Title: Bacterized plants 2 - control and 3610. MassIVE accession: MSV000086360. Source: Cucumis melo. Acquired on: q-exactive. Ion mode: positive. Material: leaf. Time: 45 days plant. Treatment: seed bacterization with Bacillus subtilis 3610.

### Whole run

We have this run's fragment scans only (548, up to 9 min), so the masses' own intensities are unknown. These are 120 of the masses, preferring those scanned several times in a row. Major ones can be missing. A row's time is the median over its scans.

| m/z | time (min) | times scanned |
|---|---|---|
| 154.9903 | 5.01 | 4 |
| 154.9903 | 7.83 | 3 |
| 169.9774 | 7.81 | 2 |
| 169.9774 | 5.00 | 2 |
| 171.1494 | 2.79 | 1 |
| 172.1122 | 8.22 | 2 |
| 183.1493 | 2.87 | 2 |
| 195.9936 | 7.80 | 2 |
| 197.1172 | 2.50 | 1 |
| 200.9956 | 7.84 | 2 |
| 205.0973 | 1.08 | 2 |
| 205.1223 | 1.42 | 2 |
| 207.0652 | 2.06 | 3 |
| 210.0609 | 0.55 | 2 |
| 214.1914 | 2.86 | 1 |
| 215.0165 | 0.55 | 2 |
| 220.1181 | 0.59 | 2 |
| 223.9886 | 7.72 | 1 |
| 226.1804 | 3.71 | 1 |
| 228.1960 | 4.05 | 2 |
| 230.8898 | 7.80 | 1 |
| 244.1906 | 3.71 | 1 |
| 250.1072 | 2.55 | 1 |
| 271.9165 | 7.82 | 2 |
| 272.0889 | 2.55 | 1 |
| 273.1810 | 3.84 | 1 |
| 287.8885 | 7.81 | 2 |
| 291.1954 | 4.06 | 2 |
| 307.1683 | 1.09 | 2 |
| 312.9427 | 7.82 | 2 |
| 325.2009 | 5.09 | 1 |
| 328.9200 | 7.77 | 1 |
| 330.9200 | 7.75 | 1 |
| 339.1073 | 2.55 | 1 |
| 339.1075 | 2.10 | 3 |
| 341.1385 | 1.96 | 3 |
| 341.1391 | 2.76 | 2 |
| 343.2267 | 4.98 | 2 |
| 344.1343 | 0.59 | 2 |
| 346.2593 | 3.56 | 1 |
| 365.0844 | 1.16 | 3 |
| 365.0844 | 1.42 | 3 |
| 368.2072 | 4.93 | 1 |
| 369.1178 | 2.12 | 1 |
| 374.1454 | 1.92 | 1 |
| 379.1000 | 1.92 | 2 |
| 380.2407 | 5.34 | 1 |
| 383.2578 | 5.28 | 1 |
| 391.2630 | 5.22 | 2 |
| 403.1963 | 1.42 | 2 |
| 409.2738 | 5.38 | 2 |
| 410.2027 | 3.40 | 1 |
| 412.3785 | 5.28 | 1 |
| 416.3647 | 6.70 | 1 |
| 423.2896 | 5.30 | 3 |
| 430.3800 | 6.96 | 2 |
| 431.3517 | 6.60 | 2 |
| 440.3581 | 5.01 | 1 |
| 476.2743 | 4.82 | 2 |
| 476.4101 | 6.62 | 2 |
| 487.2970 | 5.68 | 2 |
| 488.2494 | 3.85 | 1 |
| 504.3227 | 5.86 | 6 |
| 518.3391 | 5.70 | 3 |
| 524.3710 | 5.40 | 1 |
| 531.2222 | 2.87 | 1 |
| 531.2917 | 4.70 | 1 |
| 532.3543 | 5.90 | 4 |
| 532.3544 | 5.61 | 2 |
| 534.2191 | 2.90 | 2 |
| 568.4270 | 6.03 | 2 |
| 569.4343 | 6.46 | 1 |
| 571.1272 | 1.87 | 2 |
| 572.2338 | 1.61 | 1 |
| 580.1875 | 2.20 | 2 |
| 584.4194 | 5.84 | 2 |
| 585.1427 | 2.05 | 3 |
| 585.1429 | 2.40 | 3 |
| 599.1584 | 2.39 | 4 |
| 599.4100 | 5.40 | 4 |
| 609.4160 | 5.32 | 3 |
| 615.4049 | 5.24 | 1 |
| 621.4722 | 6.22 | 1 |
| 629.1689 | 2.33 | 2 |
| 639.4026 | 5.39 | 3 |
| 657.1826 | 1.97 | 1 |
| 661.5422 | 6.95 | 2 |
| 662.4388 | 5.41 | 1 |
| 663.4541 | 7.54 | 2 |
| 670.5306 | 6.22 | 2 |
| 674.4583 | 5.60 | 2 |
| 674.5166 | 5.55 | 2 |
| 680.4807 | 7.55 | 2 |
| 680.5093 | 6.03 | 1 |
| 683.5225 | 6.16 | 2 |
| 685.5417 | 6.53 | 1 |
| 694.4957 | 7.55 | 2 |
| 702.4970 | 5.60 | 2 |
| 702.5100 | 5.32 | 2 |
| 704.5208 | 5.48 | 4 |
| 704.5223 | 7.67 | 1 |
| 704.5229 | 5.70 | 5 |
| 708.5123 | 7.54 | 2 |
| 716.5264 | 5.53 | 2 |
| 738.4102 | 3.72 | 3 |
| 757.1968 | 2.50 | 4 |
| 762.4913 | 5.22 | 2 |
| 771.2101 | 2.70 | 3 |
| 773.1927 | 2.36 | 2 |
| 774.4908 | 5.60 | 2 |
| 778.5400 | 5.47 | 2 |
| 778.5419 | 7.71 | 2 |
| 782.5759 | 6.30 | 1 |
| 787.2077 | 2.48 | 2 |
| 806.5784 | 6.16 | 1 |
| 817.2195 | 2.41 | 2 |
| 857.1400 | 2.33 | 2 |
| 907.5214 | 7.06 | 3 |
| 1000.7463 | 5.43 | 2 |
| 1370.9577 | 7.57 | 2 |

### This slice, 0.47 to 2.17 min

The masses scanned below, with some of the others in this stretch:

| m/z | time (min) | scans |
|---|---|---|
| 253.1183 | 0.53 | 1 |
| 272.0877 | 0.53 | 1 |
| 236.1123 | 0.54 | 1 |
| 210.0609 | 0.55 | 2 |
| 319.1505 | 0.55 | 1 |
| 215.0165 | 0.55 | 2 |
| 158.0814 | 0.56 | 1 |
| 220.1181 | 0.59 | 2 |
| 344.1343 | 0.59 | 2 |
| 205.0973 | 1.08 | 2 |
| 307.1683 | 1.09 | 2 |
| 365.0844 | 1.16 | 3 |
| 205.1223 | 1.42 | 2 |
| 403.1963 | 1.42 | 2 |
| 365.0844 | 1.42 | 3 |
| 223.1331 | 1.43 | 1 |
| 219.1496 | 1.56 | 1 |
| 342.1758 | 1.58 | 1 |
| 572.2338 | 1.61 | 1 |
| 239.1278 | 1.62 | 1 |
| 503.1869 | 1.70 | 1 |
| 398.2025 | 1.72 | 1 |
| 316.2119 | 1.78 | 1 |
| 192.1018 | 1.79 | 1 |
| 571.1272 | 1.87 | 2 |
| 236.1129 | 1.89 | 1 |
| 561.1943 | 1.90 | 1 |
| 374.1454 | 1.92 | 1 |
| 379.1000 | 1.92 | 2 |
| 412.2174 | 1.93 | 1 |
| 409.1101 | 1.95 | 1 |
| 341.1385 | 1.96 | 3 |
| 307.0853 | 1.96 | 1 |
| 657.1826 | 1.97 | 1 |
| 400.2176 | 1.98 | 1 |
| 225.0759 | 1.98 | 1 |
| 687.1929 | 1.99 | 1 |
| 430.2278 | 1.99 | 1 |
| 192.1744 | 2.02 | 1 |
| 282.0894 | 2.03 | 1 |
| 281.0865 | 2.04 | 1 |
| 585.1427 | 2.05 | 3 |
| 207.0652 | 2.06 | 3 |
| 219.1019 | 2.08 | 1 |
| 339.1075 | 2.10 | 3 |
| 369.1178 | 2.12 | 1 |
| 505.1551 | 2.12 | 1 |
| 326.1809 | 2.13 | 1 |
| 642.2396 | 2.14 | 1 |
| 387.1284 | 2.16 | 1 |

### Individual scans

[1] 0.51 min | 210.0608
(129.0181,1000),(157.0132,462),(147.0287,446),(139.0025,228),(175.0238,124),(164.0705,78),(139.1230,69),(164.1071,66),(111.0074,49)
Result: [M+NH4]+ of Citric acid (C6H8O7); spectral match. O=C(O)CC(O)(CC(=O)O)C(=O)O. Belongs to Carboxylic acids and derivatives.
Fragment ions:
111.0074 = C5H3O3+
129.0181 = C5H5O4+
147.0287 = C5H7O5+
157.0132 = C6H5O5+
175.0238 = C6H7O6+

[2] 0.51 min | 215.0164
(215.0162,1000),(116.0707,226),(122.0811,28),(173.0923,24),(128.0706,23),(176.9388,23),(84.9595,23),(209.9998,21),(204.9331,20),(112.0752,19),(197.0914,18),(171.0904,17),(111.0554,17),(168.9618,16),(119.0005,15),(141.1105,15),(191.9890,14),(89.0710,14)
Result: Appears at about the same time as scan 1, and the two masses fit one molecule, C6H8O7, as [M+NH4]+ there and [M+Na]+ here. From this scan alone: Likely inorganic or metal-containing ion. A better scan would help confirm this. (p = 0.78)

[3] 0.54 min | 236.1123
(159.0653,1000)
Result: Best ion formula, uncertain: C9H18NO6+. (p = 0.51).
Possible structures for C9H14O6 [M+NH4]+ (probability):
40% triacetin, CC(=O)OCC(COC(C)=O)OC(C)=O
60% something else
Fragment ions:
159.0653 = C7H11O4+

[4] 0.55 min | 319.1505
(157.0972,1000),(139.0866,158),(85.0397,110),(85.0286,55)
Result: Best ion formula, uncertain: C13H23N2O7+. (p = 0.64).
Fragment ions:
85.0286 = C4H5O2+
85.0397 = C3H5N2O+
139.0866 = C7H11N2O+
157.0972 = C7H13N2O2+

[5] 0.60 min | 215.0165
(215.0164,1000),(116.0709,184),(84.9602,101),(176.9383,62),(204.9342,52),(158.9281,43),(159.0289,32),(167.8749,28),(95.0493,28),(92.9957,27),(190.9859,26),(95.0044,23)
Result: Comes out with scan 1, and the two masses fit one molecule, C6H8O7, as [M+NH4]+ there and [M+Na]+ here. The ion is then C6H8NaO7+.

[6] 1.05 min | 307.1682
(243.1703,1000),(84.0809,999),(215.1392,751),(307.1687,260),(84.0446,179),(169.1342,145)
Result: Ranked ion formulas (unconfirmed): C13H27N2O4S+, score 0.74. Top candidate: [M+H]+ of C13H26N2O4S. If C13H27N2O4S+: fragments: 243.1703 C12H23N2O3+, 215.1392 C10H19N2O3+, 169.1342 C9H17N2O+, 84.0809 C5H10N+, 84.0446 C4H6NO+. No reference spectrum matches.

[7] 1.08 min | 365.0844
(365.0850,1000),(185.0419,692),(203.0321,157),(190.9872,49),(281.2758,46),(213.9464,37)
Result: Likely formula C15H18O9 ([M+Na]+, ion C15H18NaO9+). (p = 0.99).
Possible structures for C15H18O9 [M+Na]+ (probability):
16% Caffeic acid hexoside, O=C(C=Cc1ccc(O)c(O)c1)OC1OC(CO)C(O)C(O)C1O
9% Glucocaffeic acid, O=C(O)C=Cc1ccc(OC2OC(CO)C(O)C(O)C2O)c(O)c1
3% Caffeic acid 3-glucoside, O=C(O)C=Cc1ccc(O)c(OC2OC(CO)C(O)C(O)C2O)c1
3% O=C(O)C(=Cc1ccc(O)cc1)OC1OC(CO)C(O)C(O)C1O
69% something else
Fragment ions:
185.0419 = C6H10NaO5+
203.0321 = C9H8NaO4+
365.0850 = precursor

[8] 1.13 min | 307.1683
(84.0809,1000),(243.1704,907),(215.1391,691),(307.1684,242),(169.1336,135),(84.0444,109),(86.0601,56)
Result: Ranked ion formulas (unconfirmed): C13H27N2O4S+, score 0.72. Top candidate: [M+H]+ of C13H26N2O4S. If C13H27N2O4S+: fragments: 243.1704 C12H23N2O3+, 215.1391 C10H19N2O3+, 169.1336 C9H17N2O+, 86.0601 C4H8NO+, 84.0809 C5H10N+, 84.0444 C4H6NO+. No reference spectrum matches.

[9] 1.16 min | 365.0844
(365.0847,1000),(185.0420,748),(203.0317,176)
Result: Likely formula C15H18O9 ([M+Na]+, ion C15H18NaO9+). (p = 0.70).
Possible structures for C15H18O9 [M+Na]+ (probability):
25% Caffeic acid 3-glucoside, O=C(O)C=Cc1ccc(O)c(OC2OC(CO)C(O)C(O)C2O)c1
6% Glucocaffeic acid, O=C(O)C=Cc1ccc(OC2OC(CO)C(O)C(O)C2O)c(O)c1
4% O=C(O)C(=Cc1ccc(O)cc1)OC1OC(CO)C(O)C(O)C1O
65% something else
Fragment ions:
185.0420 = C6H10NaO5+
203.0317 = C9H8NaO4+
365.0847 = precursor

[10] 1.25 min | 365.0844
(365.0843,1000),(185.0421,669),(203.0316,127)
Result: Likely formula C15H18O9 ([M+Na]+, ion C15H18NaO9+). (p = 0.74).
Possible structures for C15H18O9 [M+Na]+ (probability):
25% Caffeic acid 3-glucoside, O=C(O)C=Cc1ccc(O)c(OC2OC(CO)C(O)C(O)C2O)c1
4% Glucocaffeic acid, O=C(O)C=Cc1ccc(OC2OC(CO)C(O)C(O)C2O)c(O)c1
4% O=C(O)C(=Cc1ccc(O)cc1)OC1OC(CO)C(O)C(O)C1O
67% something else
Fragment ions:
185.0421 = C6H10NaO5+
203.0316 = C9H8NaO4+
365.0843 = precursor

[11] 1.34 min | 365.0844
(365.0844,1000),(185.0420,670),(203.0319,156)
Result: [M+Na]+ of C15H18O9; a weak lead is Caffeic acid hexoside, O=C(C=Cc1ccc(O)c(O)c1)OC1OC(CO)C(O)C(O)C1O or something close to it. (p = 0.60).
Possible structures for C15H18O9 [M+Na]+ (probability):
28% Caffeic acid hexoside, O=C(C=Cc1ccc(O)c(O)c1)OC1OC(CO)C(O)C(O)C1O
6% Caffeic acid 3-glucoside, O=C(O)C=Cc1ccc(O)c(OC2OC(CO)C(O)C(O)C2O)c1
6% Glucocaffeic acid, O=C(O)C=Cc1ccc(OC2OC(CO)C(O)C(O)C2O)c(O)c1
5% O=C(O)C(=Cc1ccc(O)cc1)OC1OC(CO)C(O)C(O)C1O
55% something else
Fragment ions:
185.0420 = C6H10NaO5+
203.0319 = C9H8NaO4+
365.0844 = precursor

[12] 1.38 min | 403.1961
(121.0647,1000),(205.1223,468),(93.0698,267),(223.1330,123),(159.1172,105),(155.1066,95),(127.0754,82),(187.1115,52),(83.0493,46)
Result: Likely formula C19H30O9 ([M+H]+, ion C19H31O9+). (p = 0.84).
Fragment ions:
83.0493 = C5H7O+
93.0698 = C7H9+
121.0647 = C8H9O+
127.0754 = C7H11O2+
155.1066 = C9H15O2+
159.1172 = C12H15+
187.1115 = C13H15O+
205.1223 = C13H17O2+
223.1330 = C13H19O3+

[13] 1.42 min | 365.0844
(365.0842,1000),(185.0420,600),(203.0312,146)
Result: Likely formula C15H18O9 ([M+Na]+, ion C15H18NaO9+). (p = 0.72).
Possible structures for C15H18O9 [M+Na]+ (probability):
21% Caffeic acid 3-glucoside, O=C(O)C=Cc1ccc(O)c(OC2OC(CO)C(O)C(O)C2O)c1
5% Glucocaffeic acid, O=C(O)C=Cc1ccc(OC2OC(CO)C(O)C(O)C2O)c(O)c1
4% O=C(O)C(=Cc1ccc(O)cc1)OC1OC(CO)C(O)C(O)C1O
70% something else
Fragment ions:
185.0420 = C6H10NaO5+
203.0312 = C9H8NaO4+
365.0842 = precursor

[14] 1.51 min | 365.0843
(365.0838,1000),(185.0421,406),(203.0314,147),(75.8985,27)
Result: Likely formula C15H18O9 ([M+Na]+, ion C15H18NaO9+). (p = 0.72).
Possible structures for C15H18O9 [M+Na]+ (probability):
28% Caffeic acid 3-glucoside, O=C(O)C=Cc1ccc(O)c(OC2OC(CO)C(O)C(O)C2O)c1
9% O=C(O)C(=Cc1ccc(O)cc1)OC1OC(CO)C(O)C(O)C1O
3% CC(=O)OC(=O)c1ccccc1OC1OC(CO)C(O)C(O)C1O
60% something else
Fragment ions:
185.0421 = C6H10NaO5+
203.0314 = C9H8NaO4+
365.0838 = precursor

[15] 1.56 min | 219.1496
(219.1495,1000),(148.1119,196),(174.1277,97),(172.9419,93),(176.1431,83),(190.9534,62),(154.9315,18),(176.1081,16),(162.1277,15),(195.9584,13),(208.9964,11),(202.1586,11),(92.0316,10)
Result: Best ion formula, uncertain: C13H19N2O+. The call may need more than this one scan. (p = 0.55).
Fragment ions:
148.1119 = C10H14N+
162.1277 = C11H16N+
174.1277 = C12H16N+
176.1431 = C12H18N+
219.1495 = precursor

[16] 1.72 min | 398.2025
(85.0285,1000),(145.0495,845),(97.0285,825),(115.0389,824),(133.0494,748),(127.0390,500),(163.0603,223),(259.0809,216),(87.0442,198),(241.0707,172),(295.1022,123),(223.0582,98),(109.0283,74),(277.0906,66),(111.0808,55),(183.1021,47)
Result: [M+NH4]+ of C16H28O10; a weak lead is C=C(C)CCOC1OC(COC2OCC(O)C(O)C2O)C(O)C(O)C1O or something close to it. (p = 0.52). Likely class: Fatty Acyls.
Possible structures for C16H28O10 [M+NH4]+ (probability):
8% C=C(C)CCOC1OC(COC2OCC(O)C(O)C2O)C(O)C(O)C1O
5% C=C(C)CCOC1OC(COC2OC(CO)C(O)C2O)C(O)C(O)C1O
5% CCC=CCOC1OC(COC2OCC(O)C(O)C2O)C(O)C(O)C1O
82% something else
Fragment ions:
85.0285 = C4H5O2+
87.0442 = C4H7O2+
97.0285 = C5H5O2+
109.0283 = C6H5O2+
111.0808 = C7H11O+
115.0389 = C5H7O3+
127.0390 = C6H7O3+
133.0494 = C5H9O4+
145.0495 = C6H9O4+
163.0603 = C6H11O5+
183.1021 = C10H15O3+
295.1022 = C11H19O9+

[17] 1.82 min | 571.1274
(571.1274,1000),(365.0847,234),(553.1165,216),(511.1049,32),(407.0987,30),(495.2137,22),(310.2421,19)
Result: Neutral losses: H2O to 553.1165, C2H4O2 to 511.1049. No confident formula. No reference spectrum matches.

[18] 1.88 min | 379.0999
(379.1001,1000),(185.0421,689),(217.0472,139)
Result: Likely formula C16H20O9 ([M+Na]+, ion C16H20NaO9+). (p = 0.80).
Possible structures for C16H20O9 [M+Na]+ (probability):
22% COc1cc(C=CC(=O)O)ccc1OC1OC(CO)C(O)C(O)C1O
78% something else
Fragment ions:
185.0421 = C6H10NaO5+
217.0472 = C10H10NaO4+
379.1001 = precursor

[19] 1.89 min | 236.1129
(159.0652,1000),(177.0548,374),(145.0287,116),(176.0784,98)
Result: [M+NH4]+ of C9H14O6; a weak lead is triacetin, CC(=O)OCC(COC(C)=O)OC(C)=O or something close to it. A better scan would help confirm this. (p = 0.54).
Possible structures for C9H14O6 [M+NH4]+ (probability):
40% triacetin, CC(=O)OCC(COC(C)=O)OC(C)=O
60% something else
Fragment ions:
159.0652 = C7H11O4+

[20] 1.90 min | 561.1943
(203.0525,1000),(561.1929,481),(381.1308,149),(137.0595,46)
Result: [M+Na]+ of C26H34O12; probably Tanegoside (Not validated), COc1cc(C2OCC(C(OC3OC(CO)C(O)C(O)C3O)c3ccc(O)c(OC)c3)C2CO)ccc1O or a near isomer. (p = 0.85). Likely class: Lignan glycosides.
Possible structures for C26H34O12 [M+Na]+ (probability):
18% Tanegoside (Not validated), COc1cc(C2OCC(C(OC3OC(CO)C(O)C(O)C3O)c3ccc(O)c(OC)c3)C2CO)ccc1O
82% something else
Fragment ions:
137.0595 = C8H9O2+
203.0525 = C6H12NaO6+
381.1308 = C20H22NaO6+
561.1929 = precursor

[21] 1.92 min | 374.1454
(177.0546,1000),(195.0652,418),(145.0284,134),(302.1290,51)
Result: Appears at about the same time as scan 18, and the two masses fit one molecule, C16H20O9, as [M+Na]+ there and [M+NH4]+ here. [M+NH4]+ of C16H20O9; a weak lead is COc1cc(C=CC(=O)O)ccc1OC1OC(CO)C(O)C(O)C1O or something close to it. (p = 0.60). Likely class: Organooxygen compounds.
Fragment ions:
145.0284 = C9H5O2+
177.0546 = C10H9O3+
195.0652 = C10H11O4+

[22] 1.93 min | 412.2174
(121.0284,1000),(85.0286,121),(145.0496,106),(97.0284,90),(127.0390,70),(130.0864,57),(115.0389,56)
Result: [M+NH4]+ of C17H30O10; a weak lead is 3-Hexenylvicianoside, CCC=CCCOC1OC(COC2OCC(O)C(O)C2O)C(O)C(O)C1O or something close to it. (p = 0.61).
Fragment ions:
85.0286 = C4H5O2+
97.0284 = C5H5O2+
115.0389 = C5H7O3+
121.0284 = C7H5O2+
127.0390 = C6H7O3+
145.0496 = C6H9O4+

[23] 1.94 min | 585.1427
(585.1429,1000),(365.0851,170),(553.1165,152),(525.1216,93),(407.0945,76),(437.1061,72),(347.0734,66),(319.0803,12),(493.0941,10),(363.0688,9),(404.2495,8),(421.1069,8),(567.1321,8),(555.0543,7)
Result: Best ion formula, uncertain: C23H30NaO16+. (p = 0.58).
Fragment ions:
319.0803 = C16H15O7+
347.0734 = C15H16NaO8+
363.0688 = C15H16NaO9+
365.0851 = C15H18NaO9+
407.0945 = C17H20NaO10+
437.1061 = C18H22NaO11+
493.0941 = C20H22NaO13+
525.1216 = C21H26NaO14+
553.1165 = C22H26NaO15+
567.1321 = C23H28NaO15+
585.1429 = precursor

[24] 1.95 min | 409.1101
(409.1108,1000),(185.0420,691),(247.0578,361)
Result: Best ion formula, uncertain: C17H22NaO10+. (p = 0.76).
Fragment ions:
185.0420 = C6H10NaO5+
247.0578 = C11H12NaO5+
409.1108 = precursor

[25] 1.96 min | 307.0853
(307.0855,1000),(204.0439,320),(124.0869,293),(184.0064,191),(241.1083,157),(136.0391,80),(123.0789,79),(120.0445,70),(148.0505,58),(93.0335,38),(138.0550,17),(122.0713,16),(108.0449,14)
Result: [M+H]+ of C13H14N4O3S, probably Cc1cc(C)nc(NS(=O)(=O)c2ccc(NC=O)cc2)n1. (p = 0.73). Likely class: Benzene and substituted derivatives.
Possible structures for C13H14N4O3S [M+H]+ (probability):
73% Cc1cc(C)nc(NS(=O)(=O)c2ccc(NC=O)cc2)n1
27% something else
Fragment ions:
93.0335 = C6H5O+
108.0449 = C6H6NO+
120.0445 = C7H6NO+ from *c1ccc(NC=O)cc1
122.0713 = C6H8N3+ from *Nc1nc(C)cc(C)n1
123.0789 = C6H9N3+•
124.0869 = C6H10N3+ from *Nc1nc(C)cc(C)n1
136.0391 = C7H6NO2+
138.0550 = C7H8NO2+
148.0505 = C7H6N3O+
184.0064 = C7H6NO3S+ from *S(=O)(=O)c1ccc(NC=O)cc1
204.0439 = C6H10N3O3S+
241.1083 = C13H13N4O+
307.0855 = precursor

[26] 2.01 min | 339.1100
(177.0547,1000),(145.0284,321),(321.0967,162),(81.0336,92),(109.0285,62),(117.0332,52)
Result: Ranked ion formulas (unconfirmed): C13H23O8S+, score 0.52; C17H15N4O4+, score 0.11. If C13H23O8S+: fragments: 177.0547 C10H9O3+, 145.0284 C9H5O2+, 117.0332 C8H5O+, 109.0285 C6H5O2+, 81.0336 C5H5O+. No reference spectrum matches.

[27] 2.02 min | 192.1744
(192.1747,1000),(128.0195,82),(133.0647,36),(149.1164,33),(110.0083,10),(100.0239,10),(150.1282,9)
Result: Neutral losses: C3H6 to 150.1282. By mass alone: 150.1282 C10H16N+. No confident formula. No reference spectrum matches.

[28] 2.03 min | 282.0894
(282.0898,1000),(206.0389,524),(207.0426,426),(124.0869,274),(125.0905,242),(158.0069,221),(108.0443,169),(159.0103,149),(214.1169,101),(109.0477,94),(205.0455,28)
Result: By mass alone: 124.0869 C6H10N3+, 108.0443 C6H6NO+. No confident formula. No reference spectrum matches.

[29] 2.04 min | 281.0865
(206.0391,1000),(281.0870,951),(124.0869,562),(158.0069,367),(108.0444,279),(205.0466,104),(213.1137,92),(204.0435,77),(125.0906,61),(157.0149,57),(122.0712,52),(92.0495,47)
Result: By mass alone: 124.0869 C6H10N3+, 122.0712 C6H8N3+, 108.0444 C6H6NO+. No confident formula. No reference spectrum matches.

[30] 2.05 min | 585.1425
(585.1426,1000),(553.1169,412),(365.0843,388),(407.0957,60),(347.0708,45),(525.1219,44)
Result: Best ion formula, uncertain: C23H30NaO16+. (p = 0.66).
Fragment ions:
365.0843 = C15H18NaO9+
407.0957 = C17H20NaO10+
525.1219 = C21H26NaO14+
553.1169 = C22H26NaO15+
585.1426 = precursor

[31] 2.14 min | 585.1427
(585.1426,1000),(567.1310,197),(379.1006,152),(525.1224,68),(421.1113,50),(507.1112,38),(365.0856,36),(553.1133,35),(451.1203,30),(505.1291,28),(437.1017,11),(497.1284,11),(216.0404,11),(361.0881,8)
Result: Likely formula C23H30O16 ([M+Na]+, ion C23H30NaO16+). (p = 0.85).
Fragment ions:
361.0881 = C16H18NaO8+
365.0856 = C17H17O9+
379.1006 = C16H20NaO9+
421.1113 = C18H22NaO10+
451.1203 = C19H24NaO11+
497.1284 = C22H25O13+
507.1112 = C21H24NaO13+
525.1224 = C21H26NaO14+
567.1310 = C23H28NaO15+
585.1426 = precursor

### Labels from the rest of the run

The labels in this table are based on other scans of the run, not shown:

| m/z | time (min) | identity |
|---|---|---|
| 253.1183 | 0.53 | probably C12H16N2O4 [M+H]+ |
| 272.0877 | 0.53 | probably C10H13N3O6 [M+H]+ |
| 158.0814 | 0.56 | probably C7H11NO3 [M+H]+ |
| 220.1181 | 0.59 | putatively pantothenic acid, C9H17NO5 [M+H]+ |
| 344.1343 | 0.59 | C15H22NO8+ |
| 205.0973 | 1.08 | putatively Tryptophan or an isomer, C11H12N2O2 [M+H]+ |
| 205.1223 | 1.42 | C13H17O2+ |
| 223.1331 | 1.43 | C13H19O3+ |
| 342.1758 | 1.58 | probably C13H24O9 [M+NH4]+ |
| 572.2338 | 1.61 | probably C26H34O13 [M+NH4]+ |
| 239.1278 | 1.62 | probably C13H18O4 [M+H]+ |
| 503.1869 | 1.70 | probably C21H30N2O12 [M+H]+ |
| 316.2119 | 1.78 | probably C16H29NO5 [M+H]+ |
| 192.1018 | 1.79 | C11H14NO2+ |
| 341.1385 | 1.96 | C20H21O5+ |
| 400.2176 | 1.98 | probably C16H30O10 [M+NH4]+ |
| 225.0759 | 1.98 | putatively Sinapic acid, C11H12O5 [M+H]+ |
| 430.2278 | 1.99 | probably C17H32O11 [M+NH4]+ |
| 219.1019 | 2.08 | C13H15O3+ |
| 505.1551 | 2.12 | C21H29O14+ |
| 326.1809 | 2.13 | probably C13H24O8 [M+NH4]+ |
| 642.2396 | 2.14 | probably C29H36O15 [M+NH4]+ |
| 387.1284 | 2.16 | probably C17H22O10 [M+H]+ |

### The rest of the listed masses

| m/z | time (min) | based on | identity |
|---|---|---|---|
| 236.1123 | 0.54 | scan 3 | tentatively C9H18NO6+ |
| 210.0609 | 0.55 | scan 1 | putatively Citric acid, C6H8O7 [M+NH4]+ |
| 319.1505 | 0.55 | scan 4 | tentatively C13H23N2O7+ |
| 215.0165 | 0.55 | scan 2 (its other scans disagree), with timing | probably [M+Na]+ of the molecule that gives 210.0609 (putatively Citric acid) |
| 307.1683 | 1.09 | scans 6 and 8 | unknown |
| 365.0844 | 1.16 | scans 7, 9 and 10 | probably C15H18O9 [M+Na]+ |
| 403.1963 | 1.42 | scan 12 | probably C19H30O9 [M+H]+ |
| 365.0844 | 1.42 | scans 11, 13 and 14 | tentatively Caffeic acid hexoside or an isomer, C15H18O9 [M+Na]+ |
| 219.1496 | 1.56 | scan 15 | tentatively C13H19N2O+ |
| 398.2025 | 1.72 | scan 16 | tentatively C=C(C)CCOC1OC(COC2OCC(O)C(O)C2O)C(O)C(O)C1O or an isomer, C16H28O10 [M+NH4]+ |
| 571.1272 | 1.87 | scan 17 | unknown |
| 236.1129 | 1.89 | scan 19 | tentatively triacetin or an isomer, C9H14O6 [M+NH4]+ |
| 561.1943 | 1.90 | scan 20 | likely Tanegoside (Not validated) or an isomer, C26H34O12 [M+Na]+ |
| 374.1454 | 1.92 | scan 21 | tentatively COc1cc(C=CC(=O)O)ccc1OC1OC(CO)C(O)C(O)C1O or an isomer, C16H20O9 [M+NH4]+ |
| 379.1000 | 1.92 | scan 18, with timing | probably [M+Na]+ of the molecule that gives 374.1454 (tentatively COc1cc(C=CC(=O)O)ccc1OC1OC(CO)C(O)C(O)C1O or an isomer) |
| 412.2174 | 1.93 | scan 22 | tentatively 3-Hexenylvicianoside or an isomer, C17H30O10 [M+NH4]+ |
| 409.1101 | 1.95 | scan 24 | tentatively C17H22NaO10+ |
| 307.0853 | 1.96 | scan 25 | likely Cc1cc(C)nc(NS(=O)(=O)c2ccc(NC=O)cc2)n1, C13H14N4O3S [M+H]+ |
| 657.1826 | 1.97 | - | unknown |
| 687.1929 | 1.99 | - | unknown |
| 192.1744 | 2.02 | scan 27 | unknown |
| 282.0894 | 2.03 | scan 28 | unknown |
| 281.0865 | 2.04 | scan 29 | unknown |
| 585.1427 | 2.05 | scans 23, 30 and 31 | probably C23H30O16 [M+Na]+ |
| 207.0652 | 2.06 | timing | probably [M+H-H2O]+ of the molecule that gives 225.0759 (putatively Sinapic acid) |
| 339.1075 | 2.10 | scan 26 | unknown |
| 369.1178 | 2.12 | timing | probably [M+H-H2O]+ of the molecule that gives 387.1284 (C17H22O10) |

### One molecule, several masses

- At 0.55 min, 2 masses probably come from one molecule, putatively Citric acid (C6H8O7): 210.0609 [M+NH4]+ and 215.0165 [M+Na]+.
- At 1.92 min, 2 masses probably come from one molecule, tentatively COc1cc(C=CC(=O)O)ccc1OC1OC(CO)C(O)C(O)C1O or an isomer (C16H20O9): 374.1454 [M+NH4]+ and 379.1000 [M+Na]+.
- At 1.98 min, 2 masses probably come from one molecule, putatively Sinapic acid (C11H12O5): 225.0759 [M+H]+ and 207.0652 [M+H-H2O]+.
- At 2.16 min, 2 masses probably come from one molecule, C17H22O10: 387.1284 [M+H]+ and 369.1178 [M+H-H2O]+.